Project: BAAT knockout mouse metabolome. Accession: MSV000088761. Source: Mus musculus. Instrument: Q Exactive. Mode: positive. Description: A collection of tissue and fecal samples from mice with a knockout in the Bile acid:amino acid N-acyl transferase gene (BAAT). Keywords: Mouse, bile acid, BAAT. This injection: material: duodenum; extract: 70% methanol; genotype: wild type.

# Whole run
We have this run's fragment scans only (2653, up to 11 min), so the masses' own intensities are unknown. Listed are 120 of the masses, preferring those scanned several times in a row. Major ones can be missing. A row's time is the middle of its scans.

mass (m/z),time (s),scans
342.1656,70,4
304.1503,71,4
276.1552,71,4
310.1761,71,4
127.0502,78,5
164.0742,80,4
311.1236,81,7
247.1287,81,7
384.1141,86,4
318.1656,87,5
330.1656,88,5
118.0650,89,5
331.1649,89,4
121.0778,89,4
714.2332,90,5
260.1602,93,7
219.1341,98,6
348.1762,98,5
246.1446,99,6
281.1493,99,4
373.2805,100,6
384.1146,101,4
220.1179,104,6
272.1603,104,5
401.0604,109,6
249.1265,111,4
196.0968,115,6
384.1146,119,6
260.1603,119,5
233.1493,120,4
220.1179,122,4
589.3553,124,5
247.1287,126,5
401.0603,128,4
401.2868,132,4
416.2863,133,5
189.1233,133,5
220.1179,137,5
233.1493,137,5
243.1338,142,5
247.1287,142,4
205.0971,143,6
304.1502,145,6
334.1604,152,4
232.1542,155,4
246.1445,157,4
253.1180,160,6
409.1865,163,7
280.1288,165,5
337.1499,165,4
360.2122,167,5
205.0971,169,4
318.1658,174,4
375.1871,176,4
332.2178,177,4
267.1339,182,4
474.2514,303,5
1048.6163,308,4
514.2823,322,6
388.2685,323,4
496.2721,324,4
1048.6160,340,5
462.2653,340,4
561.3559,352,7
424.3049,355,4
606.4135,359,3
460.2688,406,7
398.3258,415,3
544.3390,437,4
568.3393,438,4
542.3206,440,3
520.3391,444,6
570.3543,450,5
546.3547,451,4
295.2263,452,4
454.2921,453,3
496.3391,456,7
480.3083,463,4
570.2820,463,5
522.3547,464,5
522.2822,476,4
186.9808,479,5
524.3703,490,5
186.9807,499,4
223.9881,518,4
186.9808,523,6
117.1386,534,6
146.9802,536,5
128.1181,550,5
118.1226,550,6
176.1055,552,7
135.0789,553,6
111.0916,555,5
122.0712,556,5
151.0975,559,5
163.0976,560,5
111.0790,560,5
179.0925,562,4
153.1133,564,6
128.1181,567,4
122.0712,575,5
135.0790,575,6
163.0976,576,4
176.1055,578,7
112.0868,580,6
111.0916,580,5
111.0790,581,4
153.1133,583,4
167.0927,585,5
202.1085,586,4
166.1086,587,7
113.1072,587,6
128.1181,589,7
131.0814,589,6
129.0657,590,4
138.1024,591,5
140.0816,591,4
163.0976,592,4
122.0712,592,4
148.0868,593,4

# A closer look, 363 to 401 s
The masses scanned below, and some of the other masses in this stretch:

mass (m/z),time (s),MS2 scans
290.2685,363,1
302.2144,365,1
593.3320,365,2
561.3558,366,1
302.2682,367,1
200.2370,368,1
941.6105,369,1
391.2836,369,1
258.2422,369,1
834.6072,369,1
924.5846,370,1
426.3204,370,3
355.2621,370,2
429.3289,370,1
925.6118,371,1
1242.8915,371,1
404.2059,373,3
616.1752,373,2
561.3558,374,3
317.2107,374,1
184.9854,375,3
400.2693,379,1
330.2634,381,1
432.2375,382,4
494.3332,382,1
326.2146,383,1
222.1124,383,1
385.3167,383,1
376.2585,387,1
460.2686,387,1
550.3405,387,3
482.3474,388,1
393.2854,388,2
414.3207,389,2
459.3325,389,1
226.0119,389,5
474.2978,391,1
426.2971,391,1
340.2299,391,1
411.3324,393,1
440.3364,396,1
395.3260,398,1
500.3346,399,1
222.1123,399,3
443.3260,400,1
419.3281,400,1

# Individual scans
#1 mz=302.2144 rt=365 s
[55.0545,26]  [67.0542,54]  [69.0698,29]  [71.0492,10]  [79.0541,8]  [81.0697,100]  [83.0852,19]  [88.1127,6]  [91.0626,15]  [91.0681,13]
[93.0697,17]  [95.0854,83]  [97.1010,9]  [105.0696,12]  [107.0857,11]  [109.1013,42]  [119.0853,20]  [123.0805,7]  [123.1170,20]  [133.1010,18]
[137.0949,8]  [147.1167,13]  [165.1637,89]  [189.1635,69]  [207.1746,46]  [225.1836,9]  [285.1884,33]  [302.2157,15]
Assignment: Best ion formula, uncertain: C16H32NO2S+. Estimated probability 0.81.
Peak assignments: 55.0545 = C4H7+; 67.0542 = C5H7+; 69.0698 = C5H9+; 71.0492 = C4H7O+; 79.0541 = C6H7+; 81.0697 = C6H9+; 83.0852 = C6H11+; 88.1127 = C5H14N+; 93.0697 = C7H9+; 95.0854 = C7H11+; 97.1010 = C7H13+; 105.0696 = C8H9+; 107.0857 = C8H11+; 109.1013 = C8H13+ (loss of C8H19NO2S); 119.0853 = C9H11+; 123.0805 = C8H11O+; 123.1170 = C9H15+ (loss of C7H17NO2S); 133.1010 = C10H13+; 147.1167 = C11H15+; 165.1637 = C12H21+ (loss of C4H11NO2S); 189.1635 = C14H21+; 207.1746 = C14H23O+; 285.1884 = C16H29O2S+ (loss of NH3); 302.2157 = C16H32NO2S+ (precursor)

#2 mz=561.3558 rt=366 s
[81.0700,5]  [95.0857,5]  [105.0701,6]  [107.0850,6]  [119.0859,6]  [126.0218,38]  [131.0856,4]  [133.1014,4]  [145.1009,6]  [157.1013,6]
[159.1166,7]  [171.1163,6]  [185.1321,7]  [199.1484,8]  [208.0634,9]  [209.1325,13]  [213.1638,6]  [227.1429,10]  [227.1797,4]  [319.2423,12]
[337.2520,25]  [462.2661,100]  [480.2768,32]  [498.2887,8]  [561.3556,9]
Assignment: C28H53N2O7S+; most likely C28H49NO7S as [M+NH4]+. No structure assigned. Estimated probability 0.85.
Possible structures for C28H49NO7S [M+NH4]+ (probability): 0.07 CCOC1CCC2(C)C(C1)CC(O)C1C2CC(O)C2(C)C(C(C)CCC(=O)NCCS(=O)(=O)O)CCC12 (in silico); 0.06 CCOC1CC2CC(O)CCC2(C)C2CC(O)C3(C)C(C(C)CCC(=O)NCCS(=O)(=O)O)CCC3C12 (in silico); 0.87 not listed
Peak assignments: 81.0700 = C6H9+; 95.0857 = C7H11+; 105.0701 = C8H9+; 107.0850 = C8H11+; 119.0859 = C9H11+; 126.0218 = C2H8NO3S+; 131.0856 = C10H11+; 133.1014 = C10H13+; 145.1009 = C11H13+; 157.1013 = C12H13+; 159.1166 = C12H15+; 171.1163 = C13H15+; 185.1321 = C14H17+; 199.1484 = C15H19+; 208.0634 = C7H14NO4S+; 213.1638 = C16H21+; 227.1429 = C16H19O+; 227.1797 = C17H23+; 337.2520 = C16H37N2O3S+; 462.2661 = C26H40NO4S+; 480.2768 = C26H42NO5S+; 498.2887 = C26H44NO6S+; 561.3556 = C28H53N2O7S+ (precursor)

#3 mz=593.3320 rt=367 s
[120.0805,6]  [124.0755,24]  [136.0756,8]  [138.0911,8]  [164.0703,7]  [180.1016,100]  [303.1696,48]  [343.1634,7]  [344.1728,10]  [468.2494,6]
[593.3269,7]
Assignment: Likely Urobilinogen, CCC1=C(C)C(Cc2[nH]c(Cc3[nH]c(CC4NC(=O)C(C)=C4CC)c(C)c3CCC(=O)O)c(CCC(=O)O)c2C)NC1=O (C33H44N4O6, [M+H]+). Estimated probability 0.71.
Possible structures for C33H44N4O6 [M+H]+ (probability): 0.71 Urobilinogen, CCC1=C(C)C(Cc2[nH]c(Cc3[nH]c(CC4NC(=O)C(C)=C4CC)c(C)c3CCC(=O)O)c(CCC(=O)O)c2C)NC1=O; 0.06 CCC1=C(C)C(Cc2[nH]c(Cc3[nH]c(CC4NC(=O)C(CC)=C4C)c(C)c3CCC(=O)O)c(CCC(=O)O)c2C)NC1=O; 0.23 not listed
Peak assignments: 120.0805 = C8H10N+; 124.0755 = C7H10NO+; 136.0756 = C8H10NO+; 138.0911 = C8H12NO+; 164.0703 = C9H10NO2+; 180.1016 = C10H14NO2+; 303.1696 = C17H23N2O3+; 344.1728 = C19H24N2O4+•; 468.2494 = C26H34N3O5+ (loss of C7H11NO); 593.3269 = C33H45N4O6+ (precursor)

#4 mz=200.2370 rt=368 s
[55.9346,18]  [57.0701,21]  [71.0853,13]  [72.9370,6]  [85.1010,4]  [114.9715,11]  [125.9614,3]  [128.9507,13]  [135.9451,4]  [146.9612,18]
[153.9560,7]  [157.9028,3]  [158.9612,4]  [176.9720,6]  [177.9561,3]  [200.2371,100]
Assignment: Composition C13H30N+; not identified further.

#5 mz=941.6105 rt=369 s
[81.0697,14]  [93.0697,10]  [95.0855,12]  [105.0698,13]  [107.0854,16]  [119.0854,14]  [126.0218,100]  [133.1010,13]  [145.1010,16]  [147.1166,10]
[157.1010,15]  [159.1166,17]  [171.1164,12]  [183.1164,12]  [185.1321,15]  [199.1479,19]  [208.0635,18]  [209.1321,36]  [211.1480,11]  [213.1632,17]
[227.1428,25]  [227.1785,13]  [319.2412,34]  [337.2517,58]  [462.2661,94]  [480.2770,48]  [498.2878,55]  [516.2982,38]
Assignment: Best ion formula, uncertain: C54H89N2O7S2+. This ion alone may not settle the call. Estimated probability 0.58.
Peak assignments: 81.0697 = C6H9+; 93.0697 = C7H9+; 95.0855 = C7H11+; 105.0698 = C8H9+; 107.0854 = C8H11+; 119.0854 = C9H11+; 126.0218 = C2H8NO3S+; 133.1010 = C10H13+; 145.1010 = C11H13+; 147.1166 = C11H15+; 157.1010 = C12H13+; 159.1166 = C12H15+; 171.1164 = C13H15+; 183.1164 = C14H15+; 185.1321 = C14H17+; 199.1479 = C15H19+; 208.0635 = C7H14NO4S+; 211.1480 = C16H19+; 213.1632 = C16H21+; 227.1428 = C16H19O+; 227.1785 = C17H23+; 462.2661 = C26H40NO4S+; 480.2770 = C26H42NO5S+; 498.2878 = C26H44NO6S+; 516.2982 = C26H46NO7S+

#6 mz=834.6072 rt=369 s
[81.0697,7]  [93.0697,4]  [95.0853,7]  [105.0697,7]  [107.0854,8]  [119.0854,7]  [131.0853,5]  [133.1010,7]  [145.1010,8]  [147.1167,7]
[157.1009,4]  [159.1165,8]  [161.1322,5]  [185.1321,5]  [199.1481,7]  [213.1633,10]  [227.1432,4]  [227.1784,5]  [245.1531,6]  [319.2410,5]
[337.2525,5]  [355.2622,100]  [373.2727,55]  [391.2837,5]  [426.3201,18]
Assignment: Tentatively cholic acid, CC(CCC(=O)O)C1CCC2C3C(O)CC4CC(O)CCC4(C)C3CC(O)C12C (C24H40O5, [2M+NH4]+). This ion alone may not settle the call. Estimated probability 0.53.
Peak assignments: 81.0697 = C6H9+; 93.0697 = C7H9+; 95.0853 = C7H11+; 105.0697 = C8H9+; 107.0854 = C8H11+; 119.0854 = C9H11+; 131.0853 = C10H11+; 133.1010 = C10H13+; 145.1010 = C11H13+; 147.1167 = C11H15+; 157.1009 = C12H13+; 159.1165 = C12H15+; 161.1322 = C12H17+; 185.1321 = C14H17+; 199.1481 = C15H19+; 213.1633 = C16H21+; 227.1432 = C16H19O+; 227.1784 = C17H23+; 245.1531 = C16H21O2+; 319.2410 = C24H31+; 337.2525 = C24H33O+; 355.2622 = C24H35O2+; 373.2727 = C24H37O3+; 391.2837 = C24H39O4+; 426.3201 = C24H44NO5+

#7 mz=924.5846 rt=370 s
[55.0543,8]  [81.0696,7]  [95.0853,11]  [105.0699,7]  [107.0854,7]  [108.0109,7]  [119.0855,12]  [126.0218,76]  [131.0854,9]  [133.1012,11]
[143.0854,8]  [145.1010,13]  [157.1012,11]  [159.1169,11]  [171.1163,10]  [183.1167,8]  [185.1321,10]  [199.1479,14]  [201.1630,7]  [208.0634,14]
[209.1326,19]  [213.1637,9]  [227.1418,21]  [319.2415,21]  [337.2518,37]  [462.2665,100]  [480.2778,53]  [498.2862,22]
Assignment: Low-mass fragments fit 171.1163 C13H15+, 159.1169 C12H15+, 157.1012 C12H13+, 145.1010 C11H13+, 143.0854 C11H11+, 133.1012 C10H13+, 131.0854 C10H11+, 119.0855 C9H11+, 107.0854 C8H11+, 105.0699 C8H9+, 95.0853 C7H11+, 81.0696 C6H9+, 55.0543 C4H7+.

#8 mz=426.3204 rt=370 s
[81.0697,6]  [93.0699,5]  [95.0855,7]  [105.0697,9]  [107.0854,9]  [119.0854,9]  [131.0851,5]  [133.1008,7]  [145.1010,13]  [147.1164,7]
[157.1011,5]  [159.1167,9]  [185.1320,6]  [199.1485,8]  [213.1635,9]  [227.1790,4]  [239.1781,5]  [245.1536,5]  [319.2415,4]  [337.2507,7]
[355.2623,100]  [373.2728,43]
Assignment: Appears at about the same time as scan 6, and the two masses fit one molecule, C24H40O5, as [2M+NH4]+ there and [M+NH4]+ here. cholic acid, C24H40O5, [M+NH4]+, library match (level 2). SMILES CC(CCC(=O)O)C1CCC2C3C(O)CC4CC(O)CCC4(C)C3CC(O)C12C.
Peak assignments: 81.0697 = C6H9+; 93.0699 = C7H9+; 95.0855 = C7H11+; 105.0697 = C8H9+; 107.0854 = C8H11+; 119.0854 = C9H11+; 131.0851 = C10H11+; 133.1008 = C10H13+; 145.1010 = C11H13+; 147.1164 = C11H15+; 157.1011 = C12H13+; 159.1167 = C12H15+; 185.1320 = C14H17+; 199.1485 = C15H19+; 213.1635 = C16H21+; 227.1790 = C17H23+; 355.2623 = C24H35O2+; 373.2728 = C24H37O3+ (loss of 2 H2O + NH3)

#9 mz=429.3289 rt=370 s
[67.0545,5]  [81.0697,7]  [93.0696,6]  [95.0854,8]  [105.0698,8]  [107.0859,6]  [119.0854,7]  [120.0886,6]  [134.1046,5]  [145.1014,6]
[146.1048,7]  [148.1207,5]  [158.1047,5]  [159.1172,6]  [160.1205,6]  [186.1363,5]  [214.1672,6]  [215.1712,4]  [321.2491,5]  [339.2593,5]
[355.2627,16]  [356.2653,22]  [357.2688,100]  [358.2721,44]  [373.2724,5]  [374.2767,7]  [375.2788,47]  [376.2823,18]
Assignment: Low-mass fragments fit 159.1172 C12H15+, 145.1014 C11H13+, 119.0854 C9H11+, 107.0859 C8H11+, 105.0698 C8H9+, 95.0854 C7H11+, 93.0696 C7H9+, 81.0697 C6H9+.

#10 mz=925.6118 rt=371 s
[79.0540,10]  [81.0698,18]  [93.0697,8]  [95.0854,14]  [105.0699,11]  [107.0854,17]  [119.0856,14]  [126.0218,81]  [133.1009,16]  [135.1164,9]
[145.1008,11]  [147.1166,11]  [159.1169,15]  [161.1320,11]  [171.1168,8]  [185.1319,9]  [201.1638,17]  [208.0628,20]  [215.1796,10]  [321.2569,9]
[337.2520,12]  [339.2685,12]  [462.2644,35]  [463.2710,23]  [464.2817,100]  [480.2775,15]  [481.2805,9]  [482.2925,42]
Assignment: Low-mass fragments fit 171.1168 C13H15+, 161.1320 C12H17+, 159.1169 C12H15+, 147.1166 C11H15+, 145.1008 C11H13+, 135.1164 C10H15+, 133.1009 C10H13+, 119.0856 C9H11+, 107.0854 C8H11+, 105.0699 C8H9+, 95.0854 C7H11+, 93.0697 C7H9+, 81.0698 C6H9+, 79.0540 C6H7+.

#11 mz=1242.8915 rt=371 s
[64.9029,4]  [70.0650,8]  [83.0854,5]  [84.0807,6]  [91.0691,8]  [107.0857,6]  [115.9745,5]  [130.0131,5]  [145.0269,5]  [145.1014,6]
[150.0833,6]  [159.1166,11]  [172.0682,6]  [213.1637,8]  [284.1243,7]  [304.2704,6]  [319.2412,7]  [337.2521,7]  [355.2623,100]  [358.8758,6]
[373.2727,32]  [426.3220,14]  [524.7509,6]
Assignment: Low-mass fragments fit 159.1166 C12H15+, 145.1014 C11H13+, 107.0857 C8H11+, 84.0807 C5H10N+, 70.0650 C4H8N+.

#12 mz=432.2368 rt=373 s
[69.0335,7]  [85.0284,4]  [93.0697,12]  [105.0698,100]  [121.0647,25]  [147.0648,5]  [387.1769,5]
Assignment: Best ion formula, uncertain: C24H34NO6+. Estimated probability 0.85.
Peak assignments: 69.0335 = C4H5O+; 85.0284 = C4H5O2+; 93.0697 = C7H9+; 105.0698 = C8H9+; 121.0647 = C8H9O+; 147.0648 = C6H11O4+

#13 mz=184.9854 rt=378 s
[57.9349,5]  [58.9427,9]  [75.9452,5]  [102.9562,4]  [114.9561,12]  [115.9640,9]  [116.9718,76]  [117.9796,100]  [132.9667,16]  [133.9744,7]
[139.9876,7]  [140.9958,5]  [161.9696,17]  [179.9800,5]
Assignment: Reads as inorganic or metal-containing ion. Estimated probability 0.80.

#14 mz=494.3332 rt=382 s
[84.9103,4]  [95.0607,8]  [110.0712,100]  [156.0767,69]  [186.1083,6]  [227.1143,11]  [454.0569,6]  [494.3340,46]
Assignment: Tentatively CCCCCCCCCCCCCC(=O)NCC(=O)NC(C)C(=O)NC(Cc1cnc[nH]1)C(=O)O or a related isomer (C25H43N5O5, [M+H]+). Estimated probability 0.65.
Peak assignments: 95.0607 = C5H7N2+; 110.0712 = C5H8N3+; 156.0767 = C6H10N3O2+; 227.1143 = C9H15N4O3+; 494.3340 = C25H44N5O5+ (precursor)

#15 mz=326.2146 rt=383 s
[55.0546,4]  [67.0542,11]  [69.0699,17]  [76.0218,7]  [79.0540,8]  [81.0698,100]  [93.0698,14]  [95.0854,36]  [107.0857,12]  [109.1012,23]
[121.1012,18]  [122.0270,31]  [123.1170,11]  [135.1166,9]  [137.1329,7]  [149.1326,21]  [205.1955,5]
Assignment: Likely S-farnesylcysteine, CC(C)=CCCC(C)=CCCC(C)=CCSCC(N)C(=O)O (C18H31NO2S, [M+H]+). Estimated probability 0.70.
Possible structures for C18H31NO2S [M+H]+ (probability): 0.70 S-farnesylcysteine, CC(C)=CCCC(C)=CCCC(C)=CCSCC(N)C(=O)O; 0.08 CC(C)=CCCC(C)=CCCC(C)=CCNC(CS)C(=O)O; 0.22 not listed
Peak assignments: 55.0546 = C4H7+ (*C=C(C)C); 67.0542 = C5H7+; 69.0699 = C5H9+ (*CC=C(C)C); 76.0218 = C2H6NS+; 79.0540 = C6H7+; 81.0698 = C6H9+; 93.0698 = C7H9+; 95.0854 = C7H11+; 107.0857 = C8H11+; 109.1012 = C8H13+; 121.1012 = C9H13+; 122.0270 = C3H8NO2S+; 123.1170 = C9H15+ (*C=C(C)CCC=C(C)C); 135.1166 = C10H15+ (loss of C8H17NO2S); 137.1329 = C10H17+ (*CC=C(C)CCC=C(C)C); 149.1326 = C11H17+ (loss of C7H15NO2S); 205.1955 = C15H25+ (*CC=C(C)CCC=C(C)CCC=C(C)C)

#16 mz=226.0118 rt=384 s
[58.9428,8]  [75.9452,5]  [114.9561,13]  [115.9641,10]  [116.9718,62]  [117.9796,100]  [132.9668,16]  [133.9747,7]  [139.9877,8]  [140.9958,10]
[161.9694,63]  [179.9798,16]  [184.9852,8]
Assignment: Reads as inorganic or metal-containing ion. Estimated probability 0.80.

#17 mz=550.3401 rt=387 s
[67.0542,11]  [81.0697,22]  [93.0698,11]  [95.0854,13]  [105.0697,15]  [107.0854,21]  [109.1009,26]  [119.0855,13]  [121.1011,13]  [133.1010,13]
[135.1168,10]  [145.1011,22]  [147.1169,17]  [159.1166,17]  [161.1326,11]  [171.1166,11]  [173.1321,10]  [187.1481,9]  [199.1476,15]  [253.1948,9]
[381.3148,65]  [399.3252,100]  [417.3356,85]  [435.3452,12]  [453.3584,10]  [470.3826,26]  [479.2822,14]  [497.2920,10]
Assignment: Composition C27H52NO8S+; not identified further. Estimated probability 0.99.
Peak assignments: 67.0542 = C5H7+; 81.0697 = C6H9+; 93.0698 = C7H9+; 95.0854 = C7H11+; 105.0697 = C8H9+; 107.0854 = C8H11+; 109.1009 = C8H13+; 119.0855 = C9H11+; 121.1011 = C9H13+; 133.1010 = C10H13+; 135.1168 = C10H15+; 145.1011 = C11H13+; 147.1169 = C11H15+; 159.1166 = C12H15+; 161.1326 = C12H17+; 171.1166 = C13H15+; 173.1321 = C13H17+; 187.1481 = C14H19+; 199.1476 = C15H19+; 253.1948 = C19H25+; 453.3584 = C27H49O5+ (loss of H3NO3S); 470.3826 = C27H52NO5+ (loss of SO3); 479.2822 = C27H43O5S+; 497.2920 = C27H45O6S+ (loss of 2 H2O + NH3)

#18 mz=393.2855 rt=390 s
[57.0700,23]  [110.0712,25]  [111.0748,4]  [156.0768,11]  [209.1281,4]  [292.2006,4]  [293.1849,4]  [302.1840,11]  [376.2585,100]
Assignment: Tentatively CC(C)(C)C(=O)Nc1cc(NC(=O)C(C)(C)C)cc(NC(=O)C(C)(C)C)c1 (C21H33N3O3, [M+NH4]+). Estimated probability 0.68.
Possible structures for C21H33N3O3 [M+NH4]+ (probability): 0.68 CC(C)(C)C(=O)Nc1cc(NC(=O)C(C)(C)C)cc(NC(=O)C(C)(C)C)c1; 0.03 CC(C)CC(=O)Nc1cc(NC(=O)C(C)(C)C)cc(NC(=O)C(C)(C)C)c1; 0.29 not listed
Peak assignments: 57.0700 = C4H9+; 110.0712 = C5H8N3+; 156.0768 = C6H10N3O2+; 209.1281 = C11H17N2O2+ (loss of C10H20N2O); 292.2006 = C16H26N3O2+ (loss of C5H11NO); 293.1849 = C16H25N2O3+ (loss of C5H12N2); 376.2585 = C21H34N3O3+ (loss of NH3)

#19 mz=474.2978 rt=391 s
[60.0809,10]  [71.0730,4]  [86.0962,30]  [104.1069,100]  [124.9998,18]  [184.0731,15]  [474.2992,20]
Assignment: Best ion formula, uncertain: C24H45NO6P+. Estimated probability 0.74.
Peak assignments: 60.0809 = C3H10N+; 86.0962 = C5H12N+; 104.1069 = C5H14NO+; 124.9998 = C2H6O4P+; 184.0731 = C5H15NO4P+; 474.2992 = C24H45NO6P+ (precursor)

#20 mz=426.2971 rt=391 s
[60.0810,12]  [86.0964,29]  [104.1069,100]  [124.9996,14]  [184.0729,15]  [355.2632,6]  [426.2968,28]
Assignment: A weak lead: LPC O-12:0, C20H44NO6P, [M+H]+. Estimated probability 0.63.
Peak assignments: 60.0810 = C3H10N+; 86.0964 = C5H12N+; 104.1069 = C5H14NO+; 124.9996 = C2H6O4P+; 184.0729 = C5H15NO4P+; 426.2968 = C20H45NO6P+ (precursor)

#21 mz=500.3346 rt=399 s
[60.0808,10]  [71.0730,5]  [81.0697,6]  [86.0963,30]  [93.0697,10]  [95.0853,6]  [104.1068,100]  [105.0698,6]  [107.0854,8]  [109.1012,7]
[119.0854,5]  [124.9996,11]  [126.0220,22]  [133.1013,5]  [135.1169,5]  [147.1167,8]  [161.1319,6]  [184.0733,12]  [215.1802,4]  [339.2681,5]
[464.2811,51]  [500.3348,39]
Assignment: Best ion formula, uncertain: C28H47NNaO5+. This ion alone may not settle the call. Estimated probability 0.84.
Peak assignments: 60.0808 = C3H10N+; 81.0697 = C6H9+; 86.0963 = C5H12N+; 93.0697 = C7H9+; 95.0853 = C7H11+; 104.1068 = C5H14NO+; 105.0698 = C8H9+; 107.0854 = C8H11+; 109.1012 = C8H13+; 119.0854 = C9H11+; 133.1013 = C10H13+; 135.1169 = C10H15+; 147.1167 = C11H15+; 161.1319 = C12H17+; 215.1802 = C16H23+; 339.2681 = C24H35O+; 500.3348 = C28H47NNaO5+ (precursor)

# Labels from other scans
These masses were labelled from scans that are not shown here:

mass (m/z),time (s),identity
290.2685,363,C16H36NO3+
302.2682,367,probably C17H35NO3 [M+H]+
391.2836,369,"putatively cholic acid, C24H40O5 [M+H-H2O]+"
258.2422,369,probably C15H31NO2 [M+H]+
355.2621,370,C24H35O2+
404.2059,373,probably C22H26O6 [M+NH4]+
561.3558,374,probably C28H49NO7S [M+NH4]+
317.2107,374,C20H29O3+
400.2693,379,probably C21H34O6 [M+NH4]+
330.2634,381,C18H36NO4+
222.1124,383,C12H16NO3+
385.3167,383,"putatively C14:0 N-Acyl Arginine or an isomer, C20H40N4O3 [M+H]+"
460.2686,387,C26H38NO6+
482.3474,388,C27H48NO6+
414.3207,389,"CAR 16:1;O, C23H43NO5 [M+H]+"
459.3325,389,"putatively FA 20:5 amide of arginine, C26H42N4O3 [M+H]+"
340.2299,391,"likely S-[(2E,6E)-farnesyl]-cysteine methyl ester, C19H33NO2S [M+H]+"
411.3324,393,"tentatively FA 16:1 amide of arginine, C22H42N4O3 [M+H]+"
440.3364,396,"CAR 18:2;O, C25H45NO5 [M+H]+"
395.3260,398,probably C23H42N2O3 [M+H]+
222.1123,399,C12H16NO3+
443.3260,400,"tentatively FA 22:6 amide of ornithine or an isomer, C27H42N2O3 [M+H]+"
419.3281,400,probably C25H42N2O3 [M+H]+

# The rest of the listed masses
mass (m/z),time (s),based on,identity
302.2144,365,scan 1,tentatively C16H32NO2S+
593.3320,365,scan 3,"likely Urobilinogen, C33H44N4O6 [M+H]+"
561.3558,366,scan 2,probably C28H49NO7S [M+NH4]+
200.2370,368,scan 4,probably C13H30N+
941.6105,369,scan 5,tentatively C54H89N2O7S2+
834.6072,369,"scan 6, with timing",probably [2M+NH4]+ of the molecule that gives 426.3204 (putatively cholic acid)
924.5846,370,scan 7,unlabelled
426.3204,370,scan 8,"putatively cholic acid, C24H40O5 [M+NH4]+"
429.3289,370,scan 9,unlabelled
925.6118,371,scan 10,unlabelled
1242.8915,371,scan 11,unlabelled
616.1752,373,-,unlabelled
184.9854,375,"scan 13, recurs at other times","probably an inorganic or metal-containing ion (perhaps background, or a peak's tail)"
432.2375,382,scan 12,tentatively C24H34NO6+
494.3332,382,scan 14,"tentatively CCCCCCCCCCCCCC(=O)NCC(=O)NC(C)C(=O)NC(Cc1cnc[nH]1)C(=O)O or an isomer, C25H43N5O5 [M+H]+"
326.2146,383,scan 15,"likely S-farnesylcysteine, C18H31NO2S [M+H]+"
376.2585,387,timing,"probably [M+H]+ of the molecule that gives 393.2854 (C21H33N3O3), usually a lab contaminant"
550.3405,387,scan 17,C27H52NO8S+
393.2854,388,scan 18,"tentatively CC(C)(C)C(=O)Nc1cc(NC(=O)C(C)(C)C)cc(NC(=O)C(C)(C)C)c1, C21H33N3O3 [M+NH4]+, usually a lab contaminant"
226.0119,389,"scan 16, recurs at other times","probably an inorganic or metal-containing ion (perhaps background, or a peak's tail)"
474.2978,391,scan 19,tentatively C24H45NO6P+
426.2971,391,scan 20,"tentatively LPC O-12:0, C20H44NO6P [M+H]+, often an added standard"
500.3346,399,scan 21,tentatively C28H47NNaO5+

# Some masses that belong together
- At 370 s, 2 masses probably come from one molecule, putatively cholic acid (C24H40O5): 426.3204 [M+NH4]+ and 834.6072 [2M+NH4]+.
- At 388 s, 2 masses probably come from one molecule, tentatively CC(C)(C)C(=O)Nc1cc(NC(=O)C(C)(C)C)cc(NC(=O)C(C)(C)C)c1 (C21H33N3O3), usually a lab contaminant: 393.2854 [M+NH4]+ and 376.2585 [M+H]+.